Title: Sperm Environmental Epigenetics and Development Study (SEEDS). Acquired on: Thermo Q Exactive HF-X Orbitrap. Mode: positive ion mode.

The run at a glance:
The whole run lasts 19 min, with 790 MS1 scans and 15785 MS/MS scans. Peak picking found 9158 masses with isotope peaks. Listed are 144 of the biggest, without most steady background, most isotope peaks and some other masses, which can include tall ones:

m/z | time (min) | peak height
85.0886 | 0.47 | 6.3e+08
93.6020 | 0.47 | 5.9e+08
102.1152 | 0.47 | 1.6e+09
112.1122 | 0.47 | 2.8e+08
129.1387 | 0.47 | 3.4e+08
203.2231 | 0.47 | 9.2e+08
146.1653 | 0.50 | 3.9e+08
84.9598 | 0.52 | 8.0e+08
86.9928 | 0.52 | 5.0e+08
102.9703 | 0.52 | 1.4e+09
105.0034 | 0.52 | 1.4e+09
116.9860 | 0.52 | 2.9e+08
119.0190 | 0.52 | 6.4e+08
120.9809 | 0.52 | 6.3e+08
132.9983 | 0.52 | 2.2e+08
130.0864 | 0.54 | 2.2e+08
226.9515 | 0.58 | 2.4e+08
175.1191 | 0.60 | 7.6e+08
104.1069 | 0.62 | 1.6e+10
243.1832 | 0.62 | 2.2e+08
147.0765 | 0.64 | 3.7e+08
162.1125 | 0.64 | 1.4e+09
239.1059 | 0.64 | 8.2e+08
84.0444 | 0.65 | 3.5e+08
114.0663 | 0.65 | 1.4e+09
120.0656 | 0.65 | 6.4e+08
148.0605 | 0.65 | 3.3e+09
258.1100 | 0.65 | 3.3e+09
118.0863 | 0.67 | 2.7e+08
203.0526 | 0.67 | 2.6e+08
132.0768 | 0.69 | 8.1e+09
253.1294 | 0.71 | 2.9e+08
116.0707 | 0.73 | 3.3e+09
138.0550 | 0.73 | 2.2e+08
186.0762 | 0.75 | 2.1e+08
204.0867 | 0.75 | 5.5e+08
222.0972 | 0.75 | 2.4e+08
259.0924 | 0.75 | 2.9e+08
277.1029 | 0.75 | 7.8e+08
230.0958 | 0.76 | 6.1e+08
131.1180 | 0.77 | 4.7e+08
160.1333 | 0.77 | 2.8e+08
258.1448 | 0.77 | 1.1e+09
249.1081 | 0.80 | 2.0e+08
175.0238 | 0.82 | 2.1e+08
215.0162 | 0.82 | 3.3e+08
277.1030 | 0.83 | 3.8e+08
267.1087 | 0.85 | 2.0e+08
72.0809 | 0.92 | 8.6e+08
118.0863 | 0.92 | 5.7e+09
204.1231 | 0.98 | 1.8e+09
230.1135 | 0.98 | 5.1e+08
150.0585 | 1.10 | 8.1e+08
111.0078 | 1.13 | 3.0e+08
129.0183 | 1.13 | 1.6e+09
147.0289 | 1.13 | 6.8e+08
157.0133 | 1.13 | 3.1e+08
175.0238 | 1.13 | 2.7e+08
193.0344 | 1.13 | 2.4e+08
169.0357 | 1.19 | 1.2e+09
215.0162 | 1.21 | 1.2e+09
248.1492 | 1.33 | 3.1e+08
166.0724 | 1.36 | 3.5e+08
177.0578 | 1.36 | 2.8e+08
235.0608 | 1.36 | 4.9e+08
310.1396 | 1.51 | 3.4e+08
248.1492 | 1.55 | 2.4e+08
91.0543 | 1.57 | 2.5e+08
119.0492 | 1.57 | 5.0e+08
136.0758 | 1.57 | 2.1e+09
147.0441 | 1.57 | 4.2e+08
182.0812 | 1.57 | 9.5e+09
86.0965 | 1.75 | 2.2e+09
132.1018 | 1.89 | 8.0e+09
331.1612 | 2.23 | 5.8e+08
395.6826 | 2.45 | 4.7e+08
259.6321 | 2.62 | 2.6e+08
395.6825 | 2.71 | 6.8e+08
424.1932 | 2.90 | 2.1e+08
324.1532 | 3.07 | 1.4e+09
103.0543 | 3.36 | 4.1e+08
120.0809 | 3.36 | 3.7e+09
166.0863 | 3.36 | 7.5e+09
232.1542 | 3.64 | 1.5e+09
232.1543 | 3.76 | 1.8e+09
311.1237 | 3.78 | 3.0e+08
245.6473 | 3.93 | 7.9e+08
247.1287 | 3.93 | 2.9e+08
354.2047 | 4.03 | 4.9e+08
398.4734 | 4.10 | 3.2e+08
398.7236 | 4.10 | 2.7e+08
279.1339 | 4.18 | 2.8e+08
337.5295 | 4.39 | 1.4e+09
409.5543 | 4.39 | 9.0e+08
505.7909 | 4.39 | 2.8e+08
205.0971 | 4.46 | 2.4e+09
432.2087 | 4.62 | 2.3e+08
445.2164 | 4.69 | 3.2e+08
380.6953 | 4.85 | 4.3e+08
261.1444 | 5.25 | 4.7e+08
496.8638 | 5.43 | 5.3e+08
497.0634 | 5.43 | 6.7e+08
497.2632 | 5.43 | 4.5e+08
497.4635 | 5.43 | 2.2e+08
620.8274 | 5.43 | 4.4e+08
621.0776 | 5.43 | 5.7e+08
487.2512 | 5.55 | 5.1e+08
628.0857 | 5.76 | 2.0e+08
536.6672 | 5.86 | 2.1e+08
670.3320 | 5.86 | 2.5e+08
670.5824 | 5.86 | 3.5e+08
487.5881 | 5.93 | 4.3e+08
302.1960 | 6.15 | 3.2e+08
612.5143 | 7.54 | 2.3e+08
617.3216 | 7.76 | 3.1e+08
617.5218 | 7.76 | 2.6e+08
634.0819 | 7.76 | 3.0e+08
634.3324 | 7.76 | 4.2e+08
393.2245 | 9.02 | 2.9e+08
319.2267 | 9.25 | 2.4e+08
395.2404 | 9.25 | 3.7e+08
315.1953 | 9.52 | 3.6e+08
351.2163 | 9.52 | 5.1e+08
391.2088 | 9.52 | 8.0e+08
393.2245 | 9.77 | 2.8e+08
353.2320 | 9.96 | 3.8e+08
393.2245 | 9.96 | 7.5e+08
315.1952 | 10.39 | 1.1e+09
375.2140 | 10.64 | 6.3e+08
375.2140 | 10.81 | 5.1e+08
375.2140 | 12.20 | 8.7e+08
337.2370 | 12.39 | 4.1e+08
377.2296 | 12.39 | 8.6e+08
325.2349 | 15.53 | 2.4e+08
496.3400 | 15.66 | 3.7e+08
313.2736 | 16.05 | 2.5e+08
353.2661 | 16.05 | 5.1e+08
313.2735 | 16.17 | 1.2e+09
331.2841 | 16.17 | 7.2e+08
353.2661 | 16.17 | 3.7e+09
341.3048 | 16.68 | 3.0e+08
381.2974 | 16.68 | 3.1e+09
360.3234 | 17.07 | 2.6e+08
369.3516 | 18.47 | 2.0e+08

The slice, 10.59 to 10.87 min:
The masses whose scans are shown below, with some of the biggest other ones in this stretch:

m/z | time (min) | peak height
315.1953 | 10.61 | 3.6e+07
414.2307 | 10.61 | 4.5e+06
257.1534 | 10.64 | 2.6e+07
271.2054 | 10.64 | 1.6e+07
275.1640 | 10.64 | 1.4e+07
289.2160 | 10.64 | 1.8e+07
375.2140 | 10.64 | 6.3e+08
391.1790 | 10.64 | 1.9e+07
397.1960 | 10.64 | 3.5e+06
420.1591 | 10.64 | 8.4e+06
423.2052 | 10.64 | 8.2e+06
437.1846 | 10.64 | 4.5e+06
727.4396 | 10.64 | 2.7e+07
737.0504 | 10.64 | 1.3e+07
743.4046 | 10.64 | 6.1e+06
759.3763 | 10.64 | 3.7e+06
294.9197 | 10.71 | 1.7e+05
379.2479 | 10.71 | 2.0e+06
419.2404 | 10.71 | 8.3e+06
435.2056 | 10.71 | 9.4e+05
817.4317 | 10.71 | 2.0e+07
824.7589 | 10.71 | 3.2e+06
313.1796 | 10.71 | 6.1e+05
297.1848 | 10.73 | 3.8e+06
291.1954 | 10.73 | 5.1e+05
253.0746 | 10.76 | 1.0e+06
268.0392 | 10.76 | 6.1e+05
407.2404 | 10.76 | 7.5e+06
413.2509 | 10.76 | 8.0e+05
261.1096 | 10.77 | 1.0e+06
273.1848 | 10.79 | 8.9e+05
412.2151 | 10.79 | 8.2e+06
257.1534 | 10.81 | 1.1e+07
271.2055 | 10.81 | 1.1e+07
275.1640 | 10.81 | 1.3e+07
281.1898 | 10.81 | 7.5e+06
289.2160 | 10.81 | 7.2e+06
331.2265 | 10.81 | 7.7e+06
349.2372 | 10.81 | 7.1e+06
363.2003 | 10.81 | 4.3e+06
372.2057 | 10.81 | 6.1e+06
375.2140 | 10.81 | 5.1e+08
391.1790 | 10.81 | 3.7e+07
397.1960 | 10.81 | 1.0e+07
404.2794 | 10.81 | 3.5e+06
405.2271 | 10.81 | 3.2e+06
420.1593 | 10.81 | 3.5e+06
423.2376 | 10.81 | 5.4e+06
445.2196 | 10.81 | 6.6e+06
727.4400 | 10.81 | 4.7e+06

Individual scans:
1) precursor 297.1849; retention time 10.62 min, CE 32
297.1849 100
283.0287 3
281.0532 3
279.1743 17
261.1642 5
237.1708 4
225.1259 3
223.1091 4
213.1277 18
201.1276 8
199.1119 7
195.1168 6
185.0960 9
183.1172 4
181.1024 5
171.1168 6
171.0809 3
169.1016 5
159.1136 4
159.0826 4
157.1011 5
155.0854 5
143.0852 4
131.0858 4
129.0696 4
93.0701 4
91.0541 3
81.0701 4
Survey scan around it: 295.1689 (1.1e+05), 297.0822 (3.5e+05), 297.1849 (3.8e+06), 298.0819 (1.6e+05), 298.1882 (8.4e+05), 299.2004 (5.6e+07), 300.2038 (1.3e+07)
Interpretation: The ion is C20H25O2+. Estimated probability 1.00.
Fragment ions:
- 81.0701 C6H9+
- 91.0541 C7H7+
- 93.0701 C7H9+
- 129.0696 C10H9+
- 131.0858 C10H11+
- 143.0852 C11H11+
- 155.0854 C12H11+
- 157.1011 C12H13+
- 169.1016 C13H13+
- 171.0809 C12H11O+
- 171.1168 C13H15+
- 183.1172 C14H15+
- 185.0960 C13H13O+
- 195.1168 C15H15+
- 199.1119 C14H15O+ loss of C6H10O
- 201.1276 C14H17O+ loss of C6H8O
- 213.1277 C15H17O+ loss of C5H8O
- 261.1642 C20H21+ loss of 2 H2O
- 279.1743 C20H23O+ loss of H2O
- 297.1849 precursor

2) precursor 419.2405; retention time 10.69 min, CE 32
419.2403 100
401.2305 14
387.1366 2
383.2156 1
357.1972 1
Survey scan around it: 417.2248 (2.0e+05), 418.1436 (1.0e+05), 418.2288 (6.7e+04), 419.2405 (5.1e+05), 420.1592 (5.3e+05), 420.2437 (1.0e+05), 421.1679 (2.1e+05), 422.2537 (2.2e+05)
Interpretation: Ion C22H36NaO6+, likely [M+Na]+ of C22H36O6; structure open. Estimated probability 0.97. Likely class: Fatty Acyls.
Fragment ions:
- 401.2305 C22H34NaO5+ loss of H2O
- 419.2403 precursor
Candidates for C22H36O6 [M+Na]+, with the chance of each:
- 0.11 CCCCCC1(C=CC2C(O)CC(O)C2CC=CCCCC(=O)O)OCCO1
- 0.06 CC(O)CCC(C)(C)C(O)C=CC1C(O)CC(=O)C1CC=CCCCC(=O)O
- 0.05 16,16-dimethyl-6-keto Prostaglandin E1, CCCCC(C)(C)C(O)C=CC1C(O)CC(=O)C1CC(=O)CCCCC(=O)O
- 0.03 CCCCCC(O)C=CC1C(O)CC(=O)C1CC=CCCCC(=O)OCCO (in silico)
- 0.75 other

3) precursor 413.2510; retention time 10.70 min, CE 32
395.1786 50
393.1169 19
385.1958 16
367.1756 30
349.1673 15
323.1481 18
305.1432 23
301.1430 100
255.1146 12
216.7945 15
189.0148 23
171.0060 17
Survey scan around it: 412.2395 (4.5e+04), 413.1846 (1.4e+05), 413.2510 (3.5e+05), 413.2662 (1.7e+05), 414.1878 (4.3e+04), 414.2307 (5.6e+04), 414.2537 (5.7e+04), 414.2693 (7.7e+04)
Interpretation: Best ion formula, uncertain: C20H38NaO7+. Another ion of the same compound would help confirm this.

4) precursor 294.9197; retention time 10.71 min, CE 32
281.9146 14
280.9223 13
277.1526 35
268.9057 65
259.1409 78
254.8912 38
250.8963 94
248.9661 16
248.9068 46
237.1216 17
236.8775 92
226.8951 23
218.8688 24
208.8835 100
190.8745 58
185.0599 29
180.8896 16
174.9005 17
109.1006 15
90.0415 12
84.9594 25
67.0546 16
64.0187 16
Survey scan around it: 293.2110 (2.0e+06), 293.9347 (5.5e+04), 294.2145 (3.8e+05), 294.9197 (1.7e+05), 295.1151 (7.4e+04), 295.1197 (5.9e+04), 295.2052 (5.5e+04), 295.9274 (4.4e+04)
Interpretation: Likely inorganic or metal-containing ion. Estimated probability 0.80. The spectrum may be mixed.

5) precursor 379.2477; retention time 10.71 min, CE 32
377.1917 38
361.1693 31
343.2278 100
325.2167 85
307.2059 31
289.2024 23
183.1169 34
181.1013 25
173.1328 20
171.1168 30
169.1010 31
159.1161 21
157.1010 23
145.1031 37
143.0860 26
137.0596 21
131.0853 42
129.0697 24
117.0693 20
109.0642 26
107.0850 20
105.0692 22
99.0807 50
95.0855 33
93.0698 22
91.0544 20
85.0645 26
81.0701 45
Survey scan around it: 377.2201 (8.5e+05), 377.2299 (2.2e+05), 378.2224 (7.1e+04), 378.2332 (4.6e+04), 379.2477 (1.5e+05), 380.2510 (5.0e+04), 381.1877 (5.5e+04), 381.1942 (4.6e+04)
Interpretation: The ion is C22H35O5+. Estimated probability 1.00.
Fragment ions:
- 81.0701 C6H9+
- 85.0645 C5H9O+
- 91.0544 C7H7+
- 93.0698 C7H9+
- 95.0855 C7H11+
- 99.0807 C6H11O+
- 105.0692 C8H9+
- 107.0850 C8H11+
- 109.0642 C7H9O+
- 117.0693 C9H9+
- 129.0697 C10H9+
- 131.0853 C10H11+
- 137.0596 C8H9O2+
- 143.0860 C11H11+
- 157.1010 C12H13+
- 159.1161 C12H15+
- 169.1010 C13H13+
- 171.1168 C13H15+
- 173.1328 C13H17+
- 181.1013 C14H13+
- 183.1169 C14H15+
- 307.2059 C22H27O+
- 325.2167 C22H29O2+ loss of 3 H2O
- 343.2278 C22H31O3+ loss of 2 H2O

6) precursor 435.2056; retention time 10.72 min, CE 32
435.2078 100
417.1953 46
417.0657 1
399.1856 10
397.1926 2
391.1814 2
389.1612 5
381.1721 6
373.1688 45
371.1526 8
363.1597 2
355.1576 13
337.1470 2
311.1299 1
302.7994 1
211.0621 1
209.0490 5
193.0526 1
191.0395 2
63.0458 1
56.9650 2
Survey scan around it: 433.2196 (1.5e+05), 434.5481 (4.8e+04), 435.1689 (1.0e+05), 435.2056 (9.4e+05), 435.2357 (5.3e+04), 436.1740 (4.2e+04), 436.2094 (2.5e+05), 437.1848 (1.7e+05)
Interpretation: Precursor loses H2O to 417.1953, 2 H2O to 399.1856. Formula candidates: C21H31N4O4S+ 0.10. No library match.

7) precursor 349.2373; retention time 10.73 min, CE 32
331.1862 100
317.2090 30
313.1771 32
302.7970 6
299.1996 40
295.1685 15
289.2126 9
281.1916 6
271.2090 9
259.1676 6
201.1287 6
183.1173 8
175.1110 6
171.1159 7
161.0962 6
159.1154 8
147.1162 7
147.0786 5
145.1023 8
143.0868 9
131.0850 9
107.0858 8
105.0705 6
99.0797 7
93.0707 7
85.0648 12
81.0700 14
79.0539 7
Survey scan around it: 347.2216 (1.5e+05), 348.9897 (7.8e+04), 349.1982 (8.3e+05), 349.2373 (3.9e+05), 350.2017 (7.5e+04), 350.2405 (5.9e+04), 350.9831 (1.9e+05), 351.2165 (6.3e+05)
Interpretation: The ion is C21H33O4+. A better scan would help confirm this. The spectrum may be mixed.

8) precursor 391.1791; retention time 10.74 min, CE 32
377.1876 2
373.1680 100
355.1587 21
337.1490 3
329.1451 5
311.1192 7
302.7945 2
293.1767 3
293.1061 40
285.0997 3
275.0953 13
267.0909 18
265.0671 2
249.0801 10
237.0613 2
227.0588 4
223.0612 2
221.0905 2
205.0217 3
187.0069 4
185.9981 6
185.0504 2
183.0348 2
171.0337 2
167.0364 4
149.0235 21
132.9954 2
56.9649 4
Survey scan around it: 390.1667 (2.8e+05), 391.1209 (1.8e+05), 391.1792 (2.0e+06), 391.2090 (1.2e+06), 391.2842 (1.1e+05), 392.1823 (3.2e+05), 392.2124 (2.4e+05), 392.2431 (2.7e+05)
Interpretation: Precursor loses H2O to 373.1680, 2 H2O to 355.1587. Formula: undetermined. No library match.

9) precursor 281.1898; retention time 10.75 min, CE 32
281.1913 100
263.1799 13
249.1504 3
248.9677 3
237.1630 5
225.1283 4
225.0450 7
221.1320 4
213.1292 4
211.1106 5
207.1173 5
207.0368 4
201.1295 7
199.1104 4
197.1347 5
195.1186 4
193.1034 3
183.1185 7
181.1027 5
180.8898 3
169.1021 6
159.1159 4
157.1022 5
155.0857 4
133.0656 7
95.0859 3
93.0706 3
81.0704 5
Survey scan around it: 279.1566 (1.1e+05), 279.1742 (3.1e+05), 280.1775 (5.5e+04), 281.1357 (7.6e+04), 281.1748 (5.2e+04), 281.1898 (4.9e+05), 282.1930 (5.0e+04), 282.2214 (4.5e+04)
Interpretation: Best ion formula, uncertain: C20H25O+.

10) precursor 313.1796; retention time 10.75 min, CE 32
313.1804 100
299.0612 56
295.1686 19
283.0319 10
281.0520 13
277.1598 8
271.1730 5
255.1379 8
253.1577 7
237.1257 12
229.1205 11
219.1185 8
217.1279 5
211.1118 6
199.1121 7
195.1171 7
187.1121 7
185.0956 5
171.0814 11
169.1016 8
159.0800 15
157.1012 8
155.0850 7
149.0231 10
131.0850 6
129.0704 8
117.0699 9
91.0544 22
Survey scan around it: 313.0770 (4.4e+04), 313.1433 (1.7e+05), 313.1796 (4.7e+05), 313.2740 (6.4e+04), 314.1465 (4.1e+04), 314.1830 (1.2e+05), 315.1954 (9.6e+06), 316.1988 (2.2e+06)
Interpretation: Precursor loses H2O to 295.1686, 2 H2O to 277.1598, C2H4O2 to 253.1577. Low-mass fragments fit 169.1016 C13H13+, 157.1012 C12H13+, 129.0704 C10H9+, 117.0699 C9H9+, 91.0544 C7H7+. Possible markers: 91.0544 (benzyl or tropylium). Formula: undetermined. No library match.

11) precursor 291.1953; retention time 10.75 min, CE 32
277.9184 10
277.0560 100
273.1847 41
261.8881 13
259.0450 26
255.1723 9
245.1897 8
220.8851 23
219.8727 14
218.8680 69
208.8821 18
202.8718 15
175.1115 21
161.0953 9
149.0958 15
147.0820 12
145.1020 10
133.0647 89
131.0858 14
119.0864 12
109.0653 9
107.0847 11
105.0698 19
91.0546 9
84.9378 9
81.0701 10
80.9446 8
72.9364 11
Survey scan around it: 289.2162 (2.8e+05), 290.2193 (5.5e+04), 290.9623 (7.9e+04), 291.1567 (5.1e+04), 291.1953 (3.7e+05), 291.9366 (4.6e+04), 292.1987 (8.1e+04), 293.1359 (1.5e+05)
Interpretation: Precursor loses H2O to 273.1847. Low-mass fragments fit 131.0858 C10H11+, 109.0653 C7H9O+, 105.0698 C8H9+, 91.0546 C7H7+, 81.0701 C6H9+. Formula: undetermined. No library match.

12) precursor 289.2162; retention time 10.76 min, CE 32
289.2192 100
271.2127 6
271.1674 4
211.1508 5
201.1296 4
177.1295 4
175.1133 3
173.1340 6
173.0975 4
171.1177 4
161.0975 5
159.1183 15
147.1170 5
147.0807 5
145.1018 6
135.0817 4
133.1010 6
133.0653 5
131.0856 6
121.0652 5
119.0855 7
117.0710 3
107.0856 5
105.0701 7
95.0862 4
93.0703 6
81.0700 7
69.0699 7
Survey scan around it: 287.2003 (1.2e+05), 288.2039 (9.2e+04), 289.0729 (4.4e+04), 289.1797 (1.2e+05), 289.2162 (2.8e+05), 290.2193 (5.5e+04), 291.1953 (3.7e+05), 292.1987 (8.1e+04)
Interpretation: Low-mass fragments fit 147.1170 C11H15+, 145.1018 C11H13+, 133.1010 C10H13+, 131.0856 C10H11+, 121.0652 C8H9O+, 119.0855 C9H11+, 107.0856 C8H11+, 105.0701 C8H9+, 95.0862 C7H11+, 93.0703 C7H9+, 81.0700 C6H9+, 69.0699 C5H9+. Formula: undetermined. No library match.

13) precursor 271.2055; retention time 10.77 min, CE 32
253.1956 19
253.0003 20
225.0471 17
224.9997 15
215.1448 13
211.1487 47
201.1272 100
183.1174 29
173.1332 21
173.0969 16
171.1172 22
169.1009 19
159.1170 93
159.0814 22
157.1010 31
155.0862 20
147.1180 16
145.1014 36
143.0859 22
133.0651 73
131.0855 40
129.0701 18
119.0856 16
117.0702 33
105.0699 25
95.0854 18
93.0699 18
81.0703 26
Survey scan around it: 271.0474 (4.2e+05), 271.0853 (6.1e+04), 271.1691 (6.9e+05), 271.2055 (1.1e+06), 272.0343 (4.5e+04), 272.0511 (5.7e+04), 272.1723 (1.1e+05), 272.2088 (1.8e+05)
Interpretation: Formula candidates: C19H27O+ 0.96. If C19H27O+: fragment formulas: 253.1956 C19H25+, 211.1487 C16H19+, 201.1272 C14H17O+, 183.1174 C14H15+, 173.1332 C13H17+, 173.0969 C12H13O+, 171.1172 C13H15+, 169.1009 C13H13+, 159.1170 C12H15+, 159.0814 C11H11O+, 157.1010 C12H13+, 155.0862 C12H11+, 145.1014 C11H13+, 143.0859 C11H11+, 133.0651 C9H9O+, 131.0855 C10H11+, 129.0701 C10H9+, 119.0856 C9H11+, 117.0702 C9H9+, 105.0699 C8H9+, 95.0854 C7H11+, 93.0699 C7H9+, 81.0703 C6H9+. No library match. The spectrum may be mixed.

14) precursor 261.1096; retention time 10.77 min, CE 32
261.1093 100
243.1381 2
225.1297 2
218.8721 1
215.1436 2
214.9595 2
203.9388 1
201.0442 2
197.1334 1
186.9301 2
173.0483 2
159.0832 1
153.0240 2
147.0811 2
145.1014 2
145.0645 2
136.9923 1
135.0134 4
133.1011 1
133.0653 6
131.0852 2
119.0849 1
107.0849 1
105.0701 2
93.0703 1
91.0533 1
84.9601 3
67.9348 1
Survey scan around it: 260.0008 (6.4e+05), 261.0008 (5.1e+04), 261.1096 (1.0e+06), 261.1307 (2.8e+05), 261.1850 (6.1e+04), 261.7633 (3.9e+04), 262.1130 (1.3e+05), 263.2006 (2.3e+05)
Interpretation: Best ion formula, uncertain: C13H18NaO4+.

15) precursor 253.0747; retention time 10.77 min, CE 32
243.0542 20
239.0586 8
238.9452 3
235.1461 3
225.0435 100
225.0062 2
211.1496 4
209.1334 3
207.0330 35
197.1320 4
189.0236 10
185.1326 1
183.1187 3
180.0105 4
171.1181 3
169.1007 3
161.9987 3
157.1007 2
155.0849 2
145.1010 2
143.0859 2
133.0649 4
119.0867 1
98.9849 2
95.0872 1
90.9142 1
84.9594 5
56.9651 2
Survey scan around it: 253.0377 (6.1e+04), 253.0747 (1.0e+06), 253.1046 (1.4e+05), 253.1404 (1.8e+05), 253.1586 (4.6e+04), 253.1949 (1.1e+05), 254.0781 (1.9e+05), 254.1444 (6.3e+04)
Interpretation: Likely siloxane background ion. Estimated probability 0.95.

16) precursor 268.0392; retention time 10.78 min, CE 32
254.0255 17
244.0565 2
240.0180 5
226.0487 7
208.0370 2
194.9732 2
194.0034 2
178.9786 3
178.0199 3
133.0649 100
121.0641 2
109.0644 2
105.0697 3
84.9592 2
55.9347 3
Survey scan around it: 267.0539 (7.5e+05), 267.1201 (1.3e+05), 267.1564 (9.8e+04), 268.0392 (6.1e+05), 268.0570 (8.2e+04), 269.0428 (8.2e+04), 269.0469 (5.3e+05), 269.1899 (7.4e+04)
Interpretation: Formula candidates: C10H10N3O4S+ 0.27. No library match.

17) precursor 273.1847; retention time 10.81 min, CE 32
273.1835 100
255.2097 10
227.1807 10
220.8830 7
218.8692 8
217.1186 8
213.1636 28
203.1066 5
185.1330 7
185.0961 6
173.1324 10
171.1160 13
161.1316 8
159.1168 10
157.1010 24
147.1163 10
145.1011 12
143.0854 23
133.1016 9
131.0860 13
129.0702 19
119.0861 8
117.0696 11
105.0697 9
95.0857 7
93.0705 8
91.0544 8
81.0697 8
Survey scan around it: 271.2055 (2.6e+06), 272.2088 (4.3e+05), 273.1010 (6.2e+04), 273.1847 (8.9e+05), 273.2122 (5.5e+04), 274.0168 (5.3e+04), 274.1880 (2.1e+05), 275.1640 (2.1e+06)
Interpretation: Precursor loses C2H4O2 to 213.1636. Formula candidates: C18H25O2+ 0.91. If C18H25O2+: peaks explained: 213.1636 C16H21+, 203.1066 C13H15O2+, 185.1330 C14H17+, 185.0961 C13H13O+, 173.1324 C13H17+, 161.1316 C12H17+, 159.1168 C12H15+, 157.1010 C12H13+, 147.1163 C11H15+, 145.1011 C11H13+, 143.0854 C11H11+, 133.1016 C10H13+, 131.0860 C10H11+, 129.0702 C10H9+, 119.0861 C9H11+, 117.0696 C9H9+, 105.0697 C8H9+, 95.0857 C7H11+, 93.0705 C7H9+, 91.0544 C7H7+, 81.0697 C6H9+. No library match.

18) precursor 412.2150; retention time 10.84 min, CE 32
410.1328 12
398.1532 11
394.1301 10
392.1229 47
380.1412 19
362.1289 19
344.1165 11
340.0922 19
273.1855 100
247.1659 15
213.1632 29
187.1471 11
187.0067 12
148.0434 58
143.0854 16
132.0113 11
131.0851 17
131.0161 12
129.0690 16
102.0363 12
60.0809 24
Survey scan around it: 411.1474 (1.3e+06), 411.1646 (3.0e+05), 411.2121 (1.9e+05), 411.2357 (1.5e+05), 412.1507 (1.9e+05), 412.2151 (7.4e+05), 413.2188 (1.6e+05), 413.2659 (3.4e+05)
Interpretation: Ion C21H34NO5S+, likely [M+H]+ of C21H33NO5S; structure open. A better scan would help confirm this. Estimated probability 0.77.
Fragment ions:
- 60.0809 C3H10N+
- 102.0363 C4H8NS+
- 129.0690 C10H9+
- 131.0161 C5H7O2S+
- 131.0851 C10H11+
- 132.0113 C4H6NO2S+
- 143.0854 C11H11+
- 148.0434 C5H10NO2S+
- 187.0067 C7H7O4S+
- 213.1632 C16H21+
- 273.1855 C18H25O2+

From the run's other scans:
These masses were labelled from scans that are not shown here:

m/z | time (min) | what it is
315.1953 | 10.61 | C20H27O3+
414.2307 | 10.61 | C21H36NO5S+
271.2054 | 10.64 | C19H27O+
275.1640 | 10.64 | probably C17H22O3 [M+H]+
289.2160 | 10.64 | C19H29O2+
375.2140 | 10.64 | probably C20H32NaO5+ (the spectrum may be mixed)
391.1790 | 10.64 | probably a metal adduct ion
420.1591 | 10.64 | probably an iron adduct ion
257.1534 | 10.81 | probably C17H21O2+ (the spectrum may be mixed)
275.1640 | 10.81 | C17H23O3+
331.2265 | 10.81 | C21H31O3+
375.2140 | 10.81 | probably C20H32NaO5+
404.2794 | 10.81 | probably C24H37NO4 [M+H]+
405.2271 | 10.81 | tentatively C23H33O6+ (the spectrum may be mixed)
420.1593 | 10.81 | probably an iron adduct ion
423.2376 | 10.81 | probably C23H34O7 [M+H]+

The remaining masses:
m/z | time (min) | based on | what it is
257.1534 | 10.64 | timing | probably [M+H-H2O]+ of the molecule that gives 275.1640 (C17H22O3)
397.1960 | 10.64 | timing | probably [M+2Na-H]+ of the molecule that gives 375.2140 (C20H32O5)
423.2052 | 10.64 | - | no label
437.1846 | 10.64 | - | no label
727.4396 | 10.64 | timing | probably [2M+Na]+ of the molecule that gives 375.2140 (C20H32O5)
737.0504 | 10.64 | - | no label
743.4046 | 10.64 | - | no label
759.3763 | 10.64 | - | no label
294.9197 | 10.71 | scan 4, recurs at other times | probably an inorganic or metal-containing ion (perhaps background, or a peak's tail)
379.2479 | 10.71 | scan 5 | C22H35O5+
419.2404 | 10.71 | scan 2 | probably C22H36O6 [M+Na]+
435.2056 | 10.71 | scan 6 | no label
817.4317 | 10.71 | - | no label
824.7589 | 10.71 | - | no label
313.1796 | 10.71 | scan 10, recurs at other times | no label (perhaps background, or a peak's tail)
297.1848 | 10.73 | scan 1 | C20H25O2+
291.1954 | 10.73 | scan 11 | no label
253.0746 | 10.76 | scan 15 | probably a siloxane background ion
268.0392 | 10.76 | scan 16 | no label
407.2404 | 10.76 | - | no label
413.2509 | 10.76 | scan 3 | tentatively C20H38NaO7+
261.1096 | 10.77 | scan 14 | tentatively C13H18NaO4+
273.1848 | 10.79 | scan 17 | no label
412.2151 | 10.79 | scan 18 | probably C21H33NO5S [M+H]+
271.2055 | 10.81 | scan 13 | no label
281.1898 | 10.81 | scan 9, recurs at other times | tentatively C20H25O+ (perhaps background, or a peak's tail)
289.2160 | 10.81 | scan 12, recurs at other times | no label (perhaps background, or a peak's tail)
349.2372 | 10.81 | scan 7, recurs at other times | probably C21H33O4+ (the spectrum may be mixed) (perhaps background, or a peak's tail)
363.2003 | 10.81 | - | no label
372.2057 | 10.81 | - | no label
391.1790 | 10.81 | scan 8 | no label
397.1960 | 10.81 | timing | probably [M+2Na-H]+ of the molecule that gives 375.2140 (C20H32O5)
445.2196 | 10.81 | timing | probably [M+Na]+ of the molecule that gives 423.2376 (C23H34O7)
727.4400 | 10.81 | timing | probably [2M+Na]+ of the molecule that gives 375.2140 (C20H32O5)

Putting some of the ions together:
- At 10.64 min, 2 masses probably come from one molecule, C17H22O3: 275.1640 [M+H]+ and 257.1534 [M+H-H2O]+.
- At 10.64 min, 3 masses probably come from one molecule, C20H32O5: 375.2140 [M+Na]+, 397.1960 [M+2Na-H]+ and 727.4396 [2M+Na]+.
- At 10.81 min, 2 masses probably come from one molecule, C23H34O7: 423.2376 [M+H]+ and 445.2196 [M+Na]+.
- At 10.81 min, 3 masses probably come from one molecule, C20H32O5: 375.2140 [M+Na]+, 397.1960 [M+2Na-H]+ and 727.4400 [2M+Na]+.